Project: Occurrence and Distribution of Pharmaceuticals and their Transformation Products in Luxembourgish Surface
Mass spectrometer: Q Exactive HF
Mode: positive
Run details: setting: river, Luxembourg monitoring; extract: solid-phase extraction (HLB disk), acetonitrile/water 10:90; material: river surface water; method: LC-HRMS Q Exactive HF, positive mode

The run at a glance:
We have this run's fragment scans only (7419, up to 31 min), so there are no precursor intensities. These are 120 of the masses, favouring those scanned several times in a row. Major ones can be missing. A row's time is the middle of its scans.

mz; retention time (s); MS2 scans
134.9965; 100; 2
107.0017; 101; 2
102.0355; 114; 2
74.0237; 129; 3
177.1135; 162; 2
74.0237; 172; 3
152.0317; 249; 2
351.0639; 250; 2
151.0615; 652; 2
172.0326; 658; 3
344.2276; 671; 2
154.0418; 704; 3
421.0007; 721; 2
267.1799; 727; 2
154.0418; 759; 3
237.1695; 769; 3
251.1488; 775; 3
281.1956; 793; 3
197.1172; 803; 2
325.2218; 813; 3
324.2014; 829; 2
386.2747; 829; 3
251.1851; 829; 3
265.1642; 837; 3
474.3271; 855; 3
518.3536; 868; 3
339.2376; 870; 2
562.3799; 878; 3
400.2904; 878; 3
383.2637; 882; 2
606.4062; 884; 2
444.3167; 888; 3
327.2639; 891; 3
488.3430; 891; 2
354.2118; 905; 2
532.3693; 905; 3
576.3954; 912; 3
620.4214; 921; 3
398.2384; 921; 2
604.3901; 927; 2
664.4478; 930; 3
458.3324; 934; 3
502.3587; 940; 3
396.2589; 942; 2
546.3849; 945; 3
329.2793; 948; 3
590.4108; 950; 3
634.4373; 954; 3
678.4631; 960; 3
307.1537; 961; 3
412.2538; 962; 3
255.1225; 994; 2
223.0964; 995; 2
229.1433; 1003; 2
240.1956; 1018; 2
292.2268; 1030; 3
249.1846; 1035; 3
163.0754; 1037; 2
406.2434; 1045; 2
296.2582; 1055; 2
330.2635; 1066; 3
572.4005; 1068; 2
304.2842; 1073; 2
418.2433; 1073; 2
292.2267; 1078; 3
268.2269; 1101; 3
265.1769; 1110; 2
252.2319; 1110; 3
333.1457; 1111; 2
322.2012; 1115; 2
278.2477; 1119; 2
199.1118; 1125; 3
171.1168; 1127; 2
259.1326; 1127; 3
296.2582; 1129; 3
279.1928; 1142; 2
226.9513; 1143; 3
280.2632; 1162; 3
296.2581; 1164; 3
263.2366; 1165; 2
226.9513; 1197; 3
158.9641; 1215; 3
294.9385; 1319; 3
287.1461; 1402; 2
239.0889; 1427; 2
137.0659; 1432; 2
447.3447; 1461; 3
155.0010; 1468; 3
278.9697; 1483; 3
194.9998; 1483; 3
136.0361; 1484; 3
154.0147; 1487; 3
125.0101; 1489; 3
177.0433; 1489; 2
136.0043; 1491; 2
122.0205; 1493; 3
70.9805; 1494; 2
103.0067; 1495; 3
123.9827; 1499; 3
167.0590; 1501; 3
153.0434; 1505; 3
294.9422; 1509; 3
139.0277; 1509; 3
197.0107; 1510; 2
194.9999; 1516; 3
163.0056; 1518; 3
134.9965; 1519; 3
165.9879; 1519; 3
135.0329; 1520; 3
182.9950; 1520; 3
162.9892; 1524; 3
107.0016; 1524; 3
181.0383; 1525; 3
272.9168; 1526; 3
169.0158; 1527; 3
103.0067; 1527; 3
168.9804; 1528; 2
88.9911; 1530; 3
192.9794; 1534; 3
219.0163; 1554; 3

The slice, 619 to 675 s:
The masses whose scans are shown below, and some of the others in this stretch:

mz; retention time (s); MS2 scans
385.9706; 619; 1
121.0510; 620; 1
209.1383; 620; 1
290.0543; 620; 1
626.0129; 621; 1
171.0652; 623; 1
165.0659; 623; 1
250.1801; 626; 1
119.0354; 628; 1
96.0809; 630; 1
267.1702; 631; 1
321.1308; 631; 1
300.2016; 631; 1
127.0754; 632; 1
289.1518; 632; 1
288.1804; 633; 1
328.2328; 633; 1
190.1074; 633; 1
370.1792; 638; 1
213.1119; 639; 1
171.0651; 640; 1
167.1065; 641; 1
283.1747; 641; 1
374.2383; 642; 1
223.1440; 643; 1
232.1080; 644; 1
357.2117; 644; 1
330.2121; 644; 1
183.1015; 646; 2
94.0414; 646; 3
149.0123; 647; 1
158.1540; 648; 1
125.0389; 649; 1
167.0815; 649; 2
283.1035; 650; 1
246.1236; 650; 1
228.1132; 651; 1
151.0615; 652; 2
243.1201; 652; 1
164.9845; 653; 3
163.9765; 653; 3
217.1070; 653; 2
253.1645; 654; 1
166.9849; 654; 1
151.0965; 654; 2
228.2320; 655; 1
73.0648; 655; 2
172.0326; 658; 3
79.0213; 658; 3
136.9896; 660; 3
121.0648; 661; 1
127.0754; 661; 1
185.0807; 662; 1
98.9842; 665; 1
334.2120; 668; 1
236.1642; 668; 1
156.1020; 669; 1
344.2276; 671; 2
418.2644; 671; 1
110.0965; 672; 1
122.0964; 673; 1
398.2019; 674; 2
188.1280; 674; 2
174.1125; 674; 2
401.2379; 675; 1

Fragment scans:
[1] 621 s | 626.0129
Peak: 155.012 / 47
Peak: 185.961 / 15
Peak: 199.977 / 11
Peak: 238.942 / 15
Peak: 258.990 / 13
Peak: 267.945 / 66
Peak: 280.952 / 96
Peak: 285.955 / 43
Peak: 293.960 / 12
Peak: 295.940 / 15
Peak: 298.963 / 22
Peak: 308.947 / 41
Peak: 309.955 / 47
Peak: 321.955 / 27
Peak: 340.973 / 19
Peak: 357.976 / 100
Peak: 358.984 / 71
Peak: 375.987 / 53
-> Reads as inorganic or metal-containing ion.

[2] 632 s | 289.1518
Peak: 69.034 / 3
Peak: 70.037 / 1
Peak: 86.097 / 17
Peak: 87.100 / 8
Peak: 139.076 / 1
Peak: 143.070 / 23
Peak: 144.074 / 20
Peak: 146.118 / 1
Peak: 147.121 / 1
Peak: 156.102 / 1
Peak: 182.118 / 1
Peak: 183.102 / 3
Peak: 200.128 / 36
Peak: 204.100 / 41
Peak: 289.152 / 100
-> Ion formula C14H22N2NaO3+; adduct and structure open. Another ion of the same compound would help confirm this.
Fragment ions:
289.152 precursor
204.100 C10H15NNaO2+
200.128 C10H18NO3+
183.102 C10H15O3+
143.070 C7H11O3+
86.097 C5H12N+
69.034 C4H5O+

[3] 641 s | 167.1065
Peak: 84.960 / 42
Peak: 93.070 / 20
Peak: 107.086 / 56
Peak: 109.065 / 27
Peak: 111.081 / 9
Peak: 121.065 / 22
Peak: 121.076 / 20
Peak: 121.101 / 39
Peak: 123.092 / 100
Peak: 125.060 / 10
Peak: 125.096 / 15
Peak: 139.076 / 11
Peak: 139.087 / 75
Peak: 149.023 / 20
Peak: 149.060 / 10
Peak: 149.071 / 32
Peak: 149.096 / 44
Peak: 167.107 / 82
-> Ion formula C10H15O2+; adduct and structure open.

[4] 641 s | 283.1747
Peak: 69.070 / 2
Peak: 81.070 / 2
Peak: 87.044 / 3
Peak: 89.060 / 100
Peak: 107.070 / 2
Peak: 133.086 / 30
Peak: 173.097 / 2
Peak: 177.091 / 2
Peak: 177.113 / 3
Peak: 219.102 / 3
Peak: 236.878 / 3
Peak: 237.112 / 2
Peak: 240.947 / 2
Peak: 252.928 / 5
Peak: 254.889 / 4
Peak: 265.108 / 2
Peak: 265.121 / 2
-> Likely Hexaethylene glycol, OCCOCCOCCOCCOCCOCCO (C12H26O7, [M+H]+).
Fragment ions:
133.086 C6H13O3+ (piece *CCOCCOCCO)
89.060 C4H9O2+ (piece *CCOCCO)
Chance of each structure for C12H26O7 [M+H]+:
Hexaethylene glycol, OCCOCCOCCOCCOCCOCCO (0.80)
not listed (0.20)

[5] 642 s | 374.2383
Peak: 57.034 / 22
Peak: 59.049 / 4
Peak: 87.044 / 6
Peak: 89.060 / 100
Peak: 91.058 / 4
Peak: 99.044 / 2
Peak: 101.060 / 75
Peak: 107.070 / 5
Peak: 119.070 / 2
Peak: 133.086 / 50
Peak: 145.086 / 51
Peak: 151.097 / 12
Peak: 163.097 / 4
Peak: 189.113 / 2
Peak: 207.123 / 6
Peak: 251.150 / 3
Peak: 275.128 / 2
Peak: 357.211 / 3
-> Tentatively 1,3-bis[2-[2-(2-hydroxyethoxy)ethoxy]ethoxy]propan-2-ol, OCCOCCOCCOCC(O)COCCOCCOCCO or a related isomer (C15H32O9, [M+NH4]+).
Fragment ions:
151.097 C6H15O4+
145.086 C7H13O3+
133.086 C6H13O3+
107.070 C4H11O3+
101.060 C5H9O2+
89.060 C4H9O2+
87.044 C4H7O2+
59.049 C3H7O+
57.034 C3H5O+
Chance of each structure for C15H32O9 [M+NH4]+:
1,3-bis[2-[2-(2-hydroxyethoxy)ethoxy]ethoxy]propan-2-ol, OCCOCCOCCOCC(O)COCCOCCOCCO (0.32)
OCCOCCOCC(COCCOCCO)OCCOCCO (0.07)
OCCOCCOCCOCCOCCOCCOCC(O)CO (0.04)
not listed (0.57)

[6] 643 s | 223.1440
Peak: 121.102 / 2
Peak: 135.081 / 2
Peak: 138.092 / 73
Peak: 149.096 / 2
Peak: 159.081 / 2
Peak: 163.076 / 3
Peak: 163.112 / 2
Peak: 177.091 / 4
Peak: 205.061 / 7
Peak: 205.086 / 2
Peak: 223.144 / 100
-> Ion formula probably C12H19N2O2+.
Fragment ions:
223.144 precursor
177.091 C11H13O2+
138.092 C8H12NO+

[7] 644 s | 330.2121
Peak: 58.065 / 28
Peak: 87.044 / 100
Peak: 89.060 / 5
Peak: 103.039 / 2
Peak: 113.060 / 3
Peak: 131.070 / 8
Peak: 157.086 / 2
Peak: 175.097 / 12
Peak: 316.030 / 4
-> Small ions: 89.060 C4H9O2+, 87.044 C4H7O2+, 58.065 C3H8N+.

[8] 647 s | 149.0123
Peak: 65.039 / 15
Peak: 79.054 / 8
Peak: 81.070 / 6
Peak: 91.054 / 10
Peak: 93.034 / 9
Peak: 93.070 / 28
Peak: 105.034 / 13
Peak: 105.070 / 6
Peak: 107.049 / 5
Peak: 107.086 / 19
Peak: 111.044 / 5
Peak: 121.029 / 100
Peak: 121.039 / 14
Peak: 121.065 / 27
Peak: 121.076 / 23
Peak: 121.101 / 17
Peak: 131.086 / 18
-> No annotation.

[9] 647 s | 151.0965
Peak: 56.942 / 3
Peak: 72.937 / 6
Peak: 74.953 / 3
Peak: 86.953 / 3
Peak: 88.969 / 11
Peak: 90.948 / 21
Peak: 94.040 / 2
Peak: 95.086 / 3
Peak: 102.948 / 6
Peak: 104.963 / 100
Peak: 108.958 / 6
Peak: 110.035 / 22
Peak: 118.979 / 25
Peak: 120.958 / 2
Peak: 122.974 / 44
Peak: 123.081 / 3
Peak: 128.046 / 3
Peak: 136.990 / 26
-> C6H15O4+; most likely C6H14O4 as [M+H]+. No structure assigned.

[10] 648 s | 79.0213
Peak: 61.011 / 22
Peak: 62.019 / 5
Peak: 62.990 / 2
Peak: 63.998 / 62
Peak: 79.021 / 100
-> Dimethyl sulfoxide, C[S+](C)[O-]; C2H6OS, [M+H]+. No standard was run.
Fragment ions:
79.021 precursor
61.011 C2H5S+
Chance of each structure for C2H6OS [M+H]+:
Dimethyl sulfoxide, C[S+](C)[O-] (0.90)
not listed (0.10)

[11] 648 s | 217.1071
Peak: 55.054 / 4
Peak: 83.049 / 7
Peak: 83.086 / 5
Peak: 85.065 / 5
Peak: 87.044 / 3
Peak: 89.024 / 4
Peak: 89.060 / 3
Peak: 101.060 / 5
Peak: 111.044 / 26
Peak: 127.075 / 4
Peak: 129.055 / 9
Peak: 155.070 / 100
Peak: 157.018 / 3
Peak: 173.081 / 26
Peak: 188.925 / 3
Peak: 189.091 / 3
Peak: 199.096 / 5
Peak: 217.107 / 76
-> Tentatively Lactone G (AA-DEG), O=C1CCCCC(=O)OCCOCCO1 or a related isomer (C10H16O5, [M+H]+).
Fragment ions:
217.107 precursor
199.096 C10H15O4+
173.081 C8H13O4+
155.070 C8H11O3+
129.055 C6H9O3+
111.044 C6H7O2+
101.060 C5H9O2+
85.065 C5H9O+
83.086 C6H11+
83.049 C5H7O+
Chance of each structure for C10H16O5 [M+H]+:
Lactone G (AA-DEG), O=C1CCCCC(=O)OCCOCCO1 (0.46)
not listed (0.54)

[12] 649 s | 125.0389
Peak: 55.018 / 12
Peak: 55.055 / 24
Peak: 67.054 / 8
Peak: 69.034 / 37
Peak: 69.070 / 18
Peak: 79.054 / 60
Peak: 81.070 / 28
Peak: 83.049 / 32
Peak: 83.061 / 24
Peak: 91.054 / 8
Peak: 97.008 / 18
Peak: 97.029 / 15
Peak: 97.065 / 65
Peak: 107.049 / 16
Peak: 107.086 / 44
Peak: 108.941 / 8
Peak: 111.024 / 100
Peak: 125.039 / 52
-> Losses from the precursor: C2H4 to 97.008.

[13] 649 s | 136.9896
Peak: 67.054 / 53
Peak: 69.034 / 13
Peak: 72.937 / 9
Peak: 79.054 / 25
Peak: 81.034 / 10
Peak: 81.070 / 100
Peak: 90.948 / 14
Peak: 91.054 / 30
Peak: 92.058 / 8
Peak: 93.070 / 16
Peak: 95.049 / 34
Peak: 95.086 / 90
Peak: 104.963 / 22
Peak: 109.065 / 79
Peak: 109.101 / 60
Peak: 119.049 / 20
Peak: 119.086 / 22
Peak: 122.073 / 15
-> Losses from the precursor: CH4O to 104.963, C2H6O to 90.948.

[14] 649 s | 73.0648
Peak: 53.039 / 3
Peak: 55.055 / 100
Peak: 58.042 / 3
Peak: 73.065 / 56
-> C4H9O+; most likely C4H8O as [M+H]+. No structure assigned.
Fragment ions:
73.065 precursor
55.055 C4H7+
Chance of each structure for C4H8O [M+H]+:
Butanone, CCC(C)=O (0.47)
2-methylpropanal, CC(C)C=O (0.11)
not listed (0.42)

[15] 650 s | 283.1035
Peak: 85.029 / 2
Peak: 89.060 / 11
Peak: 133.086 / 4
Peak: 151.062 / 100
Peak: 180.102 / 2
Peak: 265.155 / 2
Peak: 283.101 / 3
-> C11H15N4O5+; most likely C11H14N4O5 as [M+H]+. No structure assigned.
Fragment ions:
283.101 precursor
151.062 C6H7N4O+
89.060 C4H9O2+

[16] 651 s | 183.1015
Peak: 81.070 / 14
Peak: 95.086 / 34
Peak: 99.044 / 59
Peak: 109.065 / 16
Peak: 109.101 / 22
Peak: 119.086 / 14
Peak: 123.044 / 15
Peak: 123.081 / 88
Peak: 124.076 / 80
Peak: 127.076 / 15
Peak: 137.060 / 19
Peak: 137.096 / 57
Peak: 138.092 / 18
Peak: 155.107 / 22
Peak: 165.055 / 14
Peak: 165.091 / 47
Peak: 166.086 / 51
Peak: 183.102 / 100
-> C10H15O3+; most likely C10H14O3 as [M+H]+. No structure assigned.
Fragment ions:
183.102 precursor
165.091 C10H13O2+
155.107 C9H15O2+
137.096 C9H13O+
137.060 C8H9O2+
127.076 C7H11O2+
123.081 C8H11O+
123.044 C7H7O2+
119.086 C9H11+
109.101 C8H13+
109.065 C7H9O+
99.044 C5H7O2+
95.086 C7H11+
81.070 C6H9+

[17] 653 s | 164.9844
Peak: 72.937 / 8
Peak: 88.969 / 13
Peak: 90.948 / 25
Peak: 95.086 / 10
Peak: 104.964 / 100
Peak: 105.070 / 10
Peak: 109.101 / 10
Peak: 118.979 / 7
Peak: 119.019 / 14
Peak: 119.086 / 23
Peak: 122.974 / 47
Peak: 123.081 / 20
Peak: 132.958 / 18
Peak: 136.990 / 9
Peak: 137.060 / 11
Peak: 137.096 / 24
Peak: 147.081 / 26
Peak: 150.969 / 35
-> Likely iron adduct ion: FeC3H9O4+.

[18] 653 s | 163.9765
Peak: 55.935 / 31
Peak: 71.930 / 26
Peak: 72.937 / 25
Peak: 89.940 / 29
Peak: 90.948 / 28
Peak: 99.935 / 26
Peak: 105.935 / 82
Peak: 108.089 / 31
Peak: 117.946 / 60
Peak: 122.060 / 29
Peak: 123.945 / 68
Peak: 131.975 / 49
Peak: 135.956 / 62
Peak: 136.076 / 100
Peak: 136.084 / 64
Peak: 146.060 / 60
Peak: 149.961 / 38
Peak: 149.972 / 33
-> Reads as inorganic or metal-containing ion.

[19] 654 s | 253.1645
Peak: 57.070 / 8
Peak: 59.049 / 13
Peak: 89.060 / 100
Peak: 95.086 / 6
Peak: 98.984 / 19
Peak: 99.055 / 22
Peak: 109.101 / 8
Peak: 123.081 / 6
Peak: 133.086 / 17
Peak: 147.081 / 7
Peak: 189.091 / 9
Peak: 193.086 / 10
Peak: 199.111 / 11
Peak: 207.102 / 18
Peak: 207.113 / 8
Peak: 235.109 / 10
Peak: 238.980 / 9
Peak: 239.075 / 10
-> C11H25O6+; most likely C11H24O6 as [M+H]+. No structure assigned. Likely class: Organooxygen compounds.
Fragment ions:
133.086 C6H13O3+
123.081 C8H11O+
109.101 C8H13+
95.086 C7H11+
89.060 C4H9O2+
59.049 C3H7O+
57.070 C4H9+
Chance of each structure for C11H24O6 [M+H]+:
2,5,8,11,14-Pentaoxahexadecan-16-ol, COCCOCCOCCOCCOCCO (0.06)
OCCCOCCOCCOCCOCCO (in silico) (0.04)
not listed (0.90)

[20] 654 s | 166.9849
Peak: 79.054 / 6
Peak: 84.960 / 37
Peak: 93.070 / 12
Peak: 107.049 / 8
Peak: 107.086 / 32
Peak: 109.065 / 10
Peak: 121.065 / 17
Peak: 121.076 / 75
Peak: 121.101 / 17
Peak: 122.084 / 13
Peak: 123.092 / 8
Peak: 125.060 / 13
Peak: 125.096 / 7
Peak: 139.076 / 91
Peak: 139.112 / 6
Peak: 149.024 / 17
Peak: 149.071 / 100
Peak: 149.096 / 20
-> Unknown.

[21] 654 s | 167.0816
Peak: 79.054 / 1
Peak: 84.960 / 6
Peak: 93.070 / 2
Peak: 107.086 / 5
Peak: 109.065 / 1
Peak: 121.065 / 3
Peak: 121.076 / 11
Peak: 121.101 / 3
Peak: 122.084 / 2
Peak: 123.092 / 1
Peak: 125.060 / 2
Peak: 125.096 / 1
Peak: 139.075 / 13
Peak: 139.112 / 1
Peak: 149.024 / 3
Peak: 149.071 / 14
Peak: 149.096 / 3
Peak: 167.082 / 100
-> C8H11N2O2+; most likely C8H10N2O2 as [M+H]+. No structure assigned.

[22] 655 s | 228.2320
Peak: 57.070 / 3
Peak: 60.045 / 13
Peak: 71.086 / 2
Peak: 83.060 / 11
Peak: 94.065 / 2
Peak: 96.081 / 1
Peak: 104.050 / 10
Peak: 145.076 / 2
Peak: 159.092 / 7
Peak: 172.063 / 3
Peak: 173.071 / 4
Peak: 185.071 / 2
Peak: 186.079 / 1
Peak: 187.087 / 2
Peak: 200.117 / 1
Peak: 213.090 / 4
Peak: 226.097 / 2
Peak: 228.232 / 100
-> Tentatively N-dodecylacetamide, CCCCCCCCCCCCNC(C)=O or a related isomer (C14H29NO, [M+H]+).

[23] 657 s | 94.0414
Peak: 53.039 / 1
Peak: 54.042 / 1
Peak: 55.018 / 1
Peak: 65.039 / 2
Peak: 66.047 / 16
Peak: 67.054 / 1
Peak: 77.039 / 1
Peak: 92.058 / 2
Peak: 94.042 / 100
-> Losses from the precursor: CO to 66.047. Small ions: 77.039 C6H5+, 65.039 C5H5+, 53.039 C4H5+.

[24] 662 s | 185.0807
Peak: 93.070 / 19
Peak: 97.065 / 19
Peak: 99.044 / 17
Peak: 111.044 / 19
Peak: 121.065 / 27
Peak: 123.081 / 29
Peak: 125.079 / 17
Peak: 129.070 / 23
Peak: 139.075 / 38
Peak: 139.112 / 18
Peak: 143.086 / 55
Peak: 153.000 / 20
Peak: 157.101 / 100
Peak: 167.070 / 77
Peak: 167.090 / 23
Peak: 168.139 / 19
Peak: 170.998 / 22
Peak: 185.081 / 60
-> Losses from the precursor: H2O to 167.070, CH2O2 to 139.075, CH2O2 + H2O to 121.065. Small ions: 93.070 C7H9+.

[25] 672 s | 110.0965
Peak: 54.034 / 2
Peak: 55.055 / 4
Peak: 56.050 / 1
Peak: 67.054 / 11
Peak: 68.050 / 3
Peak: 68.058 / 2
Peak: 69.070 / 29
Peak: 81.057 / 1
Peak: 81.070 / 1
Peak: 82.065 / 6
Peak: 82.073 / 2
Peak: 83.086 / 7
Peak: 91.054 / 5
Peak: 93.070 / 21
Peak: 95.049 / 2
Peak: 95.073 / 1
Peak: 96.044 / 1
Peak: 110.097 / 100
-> Ion formula C7H12N+; adduct and structure open.
Fragment ions:
110.097 precursor
93.070 C7H9+
83.086 C6H11+
82.065 C5H8N+
69.070 C5H9+
68.050 C4H6N+
67.054 C5H7+
56.050 C3H6N+
55.055 C4H7+
54.034 C3H4N+

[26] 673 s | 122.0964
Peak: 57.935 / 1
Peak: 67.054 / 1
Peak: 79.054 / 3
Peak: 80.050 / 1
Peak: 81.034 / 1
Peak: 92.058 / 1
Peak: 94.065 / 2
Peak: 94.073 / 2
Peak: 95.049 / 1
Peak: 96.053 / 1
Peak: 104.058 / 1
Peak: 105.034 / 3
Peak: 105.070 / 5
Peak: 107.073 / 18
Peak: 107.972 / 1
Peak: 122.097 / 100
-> C8H12N+; most likely C8H11N as [M+H]+. No structure assigned.
Fragment ions:
122.097 precursor
107.073 C7H9N+•
105.070 C8H9+
94.065 C6H8N+
80.050 C5H6N+
79.054 C6H7+
Chance of each structure for C8H11N [M+H]+:
2,5-Xylidine, Cc1ccc(C)c(N)c1 (0.32)
2,3-Xylidine, Cc1cccc(N)c1C (0.10)
2,4-Dimethylaniline, Cc1ccc(N)c(C)c1 (0.10)
not listed (0.48)

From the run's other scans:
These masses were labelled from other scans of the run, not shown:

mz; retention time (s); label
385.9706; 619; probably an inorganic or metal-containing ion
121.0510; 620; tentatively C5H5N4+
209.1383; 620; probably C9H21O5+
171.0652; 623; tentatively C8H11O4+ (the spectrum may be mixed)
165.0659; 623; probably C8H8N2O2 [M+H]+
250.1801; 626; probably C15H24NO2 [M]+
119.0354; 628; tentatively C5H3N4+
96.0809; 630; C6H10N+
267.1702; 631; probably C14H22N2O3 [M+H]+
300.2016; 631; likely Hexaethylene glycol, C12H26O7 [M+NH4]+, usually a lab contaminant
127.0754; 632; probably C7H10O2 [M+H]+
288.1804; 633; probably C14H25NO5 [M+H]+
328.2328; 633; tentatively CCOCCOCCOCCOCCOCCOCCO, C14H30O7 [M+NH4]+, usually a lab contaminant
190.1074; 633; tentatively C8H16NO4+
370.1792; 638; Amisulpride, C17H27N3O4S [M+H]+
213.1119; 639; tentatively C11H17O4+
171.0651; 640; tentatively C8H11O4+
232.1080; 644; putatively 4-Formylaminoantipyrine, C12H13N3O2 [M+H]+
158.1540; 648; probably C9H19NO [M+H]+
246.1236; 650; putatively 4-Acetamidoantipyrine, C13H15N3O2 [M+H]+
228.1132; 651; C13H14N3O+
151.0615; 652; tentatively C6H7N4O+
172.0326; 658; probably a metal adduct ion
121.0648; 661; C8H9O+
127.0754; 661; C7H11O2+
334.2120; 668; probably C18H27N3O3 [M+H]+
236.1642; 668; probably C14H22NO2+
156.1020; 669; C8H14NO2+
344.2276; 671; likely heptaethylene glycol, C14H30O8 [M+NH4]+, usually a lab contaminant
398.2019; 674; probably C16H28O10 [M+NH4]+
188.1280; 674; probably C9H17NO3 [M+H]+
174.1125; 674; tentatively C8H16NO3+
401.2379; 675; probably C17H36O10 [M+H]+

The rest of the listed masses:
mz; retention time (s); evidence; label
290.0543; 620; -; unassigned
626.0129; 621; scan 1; probably an inorganic or metal-containing ion
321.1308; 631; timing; probably [M+K]+ of the molecule that gives 300.2016 (likely Hexaethylene glycol), usually a lab contaminant
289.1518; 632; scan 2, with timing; probably [M+Na]+ of the molecule that gives 267.1702 (C14H22N2O3)
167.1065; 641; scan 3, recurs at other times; probably C10H15O2+ (perhaps background, or a peak's tail)
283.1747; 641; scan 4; likely Hexaethylene glycol, C12H26O7 [M+H]+, usually a lab contaminant
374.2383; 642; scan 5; tentatively 1,3-bis[2-[2-(2-hydroxyethoxy)ethoxy]ethoxy]propan-2-ol or an isomer, C15H32O9 [M+NH4]+, usually a lab contaminant
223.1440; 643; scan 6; tentatively C12H19N2O2+
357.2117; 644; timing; probably [M+H]+ of the molecule that gives 374.2383 (C15H32O9), usually a lab contaminant
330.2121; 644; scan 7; unassigned
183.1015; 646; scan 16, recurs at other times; probably C10H14O3 [M+H]+ (perhaps background, or a peak's tail)
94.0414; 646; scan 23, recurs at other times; unassigned (perhaps background, or a peak's tail)
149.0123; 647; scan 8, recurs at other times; unassigned (perhaps background, or a peak's tail)
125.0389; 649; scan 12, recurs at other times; unassigned (perhaps background, or a peak's tail)
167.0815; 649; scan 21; probably C8H10N2O2 [M+H]+
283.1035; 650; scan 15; probably C11H14N4O5 [M+H]+
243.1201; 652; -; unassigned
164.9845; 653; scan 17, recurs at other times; probably an iron adduct ion (perhaps background, or a peak's tail)
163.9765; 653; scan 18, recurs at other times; probably an inorganic or metal-containing ion (perhaps background, or a peak's tail)
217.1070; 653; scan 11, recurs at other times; tentatively Lactone G (AA-DEG) or an isomer, C10H16O5 [M+H]+, usually a lab contaminant (perhaps background, or a peak's tail)
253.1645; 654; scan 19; probably C11H24O6 [M+H]+
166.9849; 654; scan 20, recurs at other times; unassigned (perhaps background, or a peak's tail)
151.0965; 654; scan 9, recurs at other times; probably C6H14O4 [M+H]+ (perhaps background, or a peak's tail)
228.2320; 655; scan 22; tentatively N-dodecylacetamide or an isomer, C14H29NO [M+H]+, usually a lab contaminant
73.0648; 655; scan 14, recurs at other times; probably C4H8O [M+H]+ (perhaps background, or a peak's tail)
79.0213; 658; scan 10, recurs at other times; Dimethyl sulfoxide, C2H6OS [M+H]+, usually a lab contaminant (perhaps background, or a peak's tail)
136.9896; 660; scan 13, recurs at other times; unassigned (perhaps background, or a peak's tail)
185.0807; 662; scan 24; unassigned
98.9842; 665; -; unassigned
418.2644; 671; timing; probably [M+NH4]+ of the molecule that gives 401.2379 (C17H36O10)
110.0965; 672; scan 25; C7H12N+
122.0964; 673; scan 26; probably C8H11N [M+H]+

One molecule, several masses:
- At 631 s, 2 masses probably come from one molecule, C14H22N2O3: 267.1702 [M+H]+ and 289.1518 [M+Na]+.
- At 631 s, 2 masses probably come from one molecule, likely Hexaethylene glycol (C12H26O7), usually a lab contaminant: 300.2016 [M+NH4]+ and 321.1308 [M+K]+.
- At 642 s, 2 masses probably come from one molecule, tentatively 1,3-bis[2-[2-(2-hydroxyethoxy)ethoxy]ethoxy]propan-2-ol or an isomer (C15H32O9), usually a lab contaminant: 374.2383 [M+NH4]+ and 357.2117 [M+H]+.
- At 675 s, 2 masses probably come from one molecule, C17H36O10: 401.2379 [M+H]+ and 418.2644 [M+NH4]+.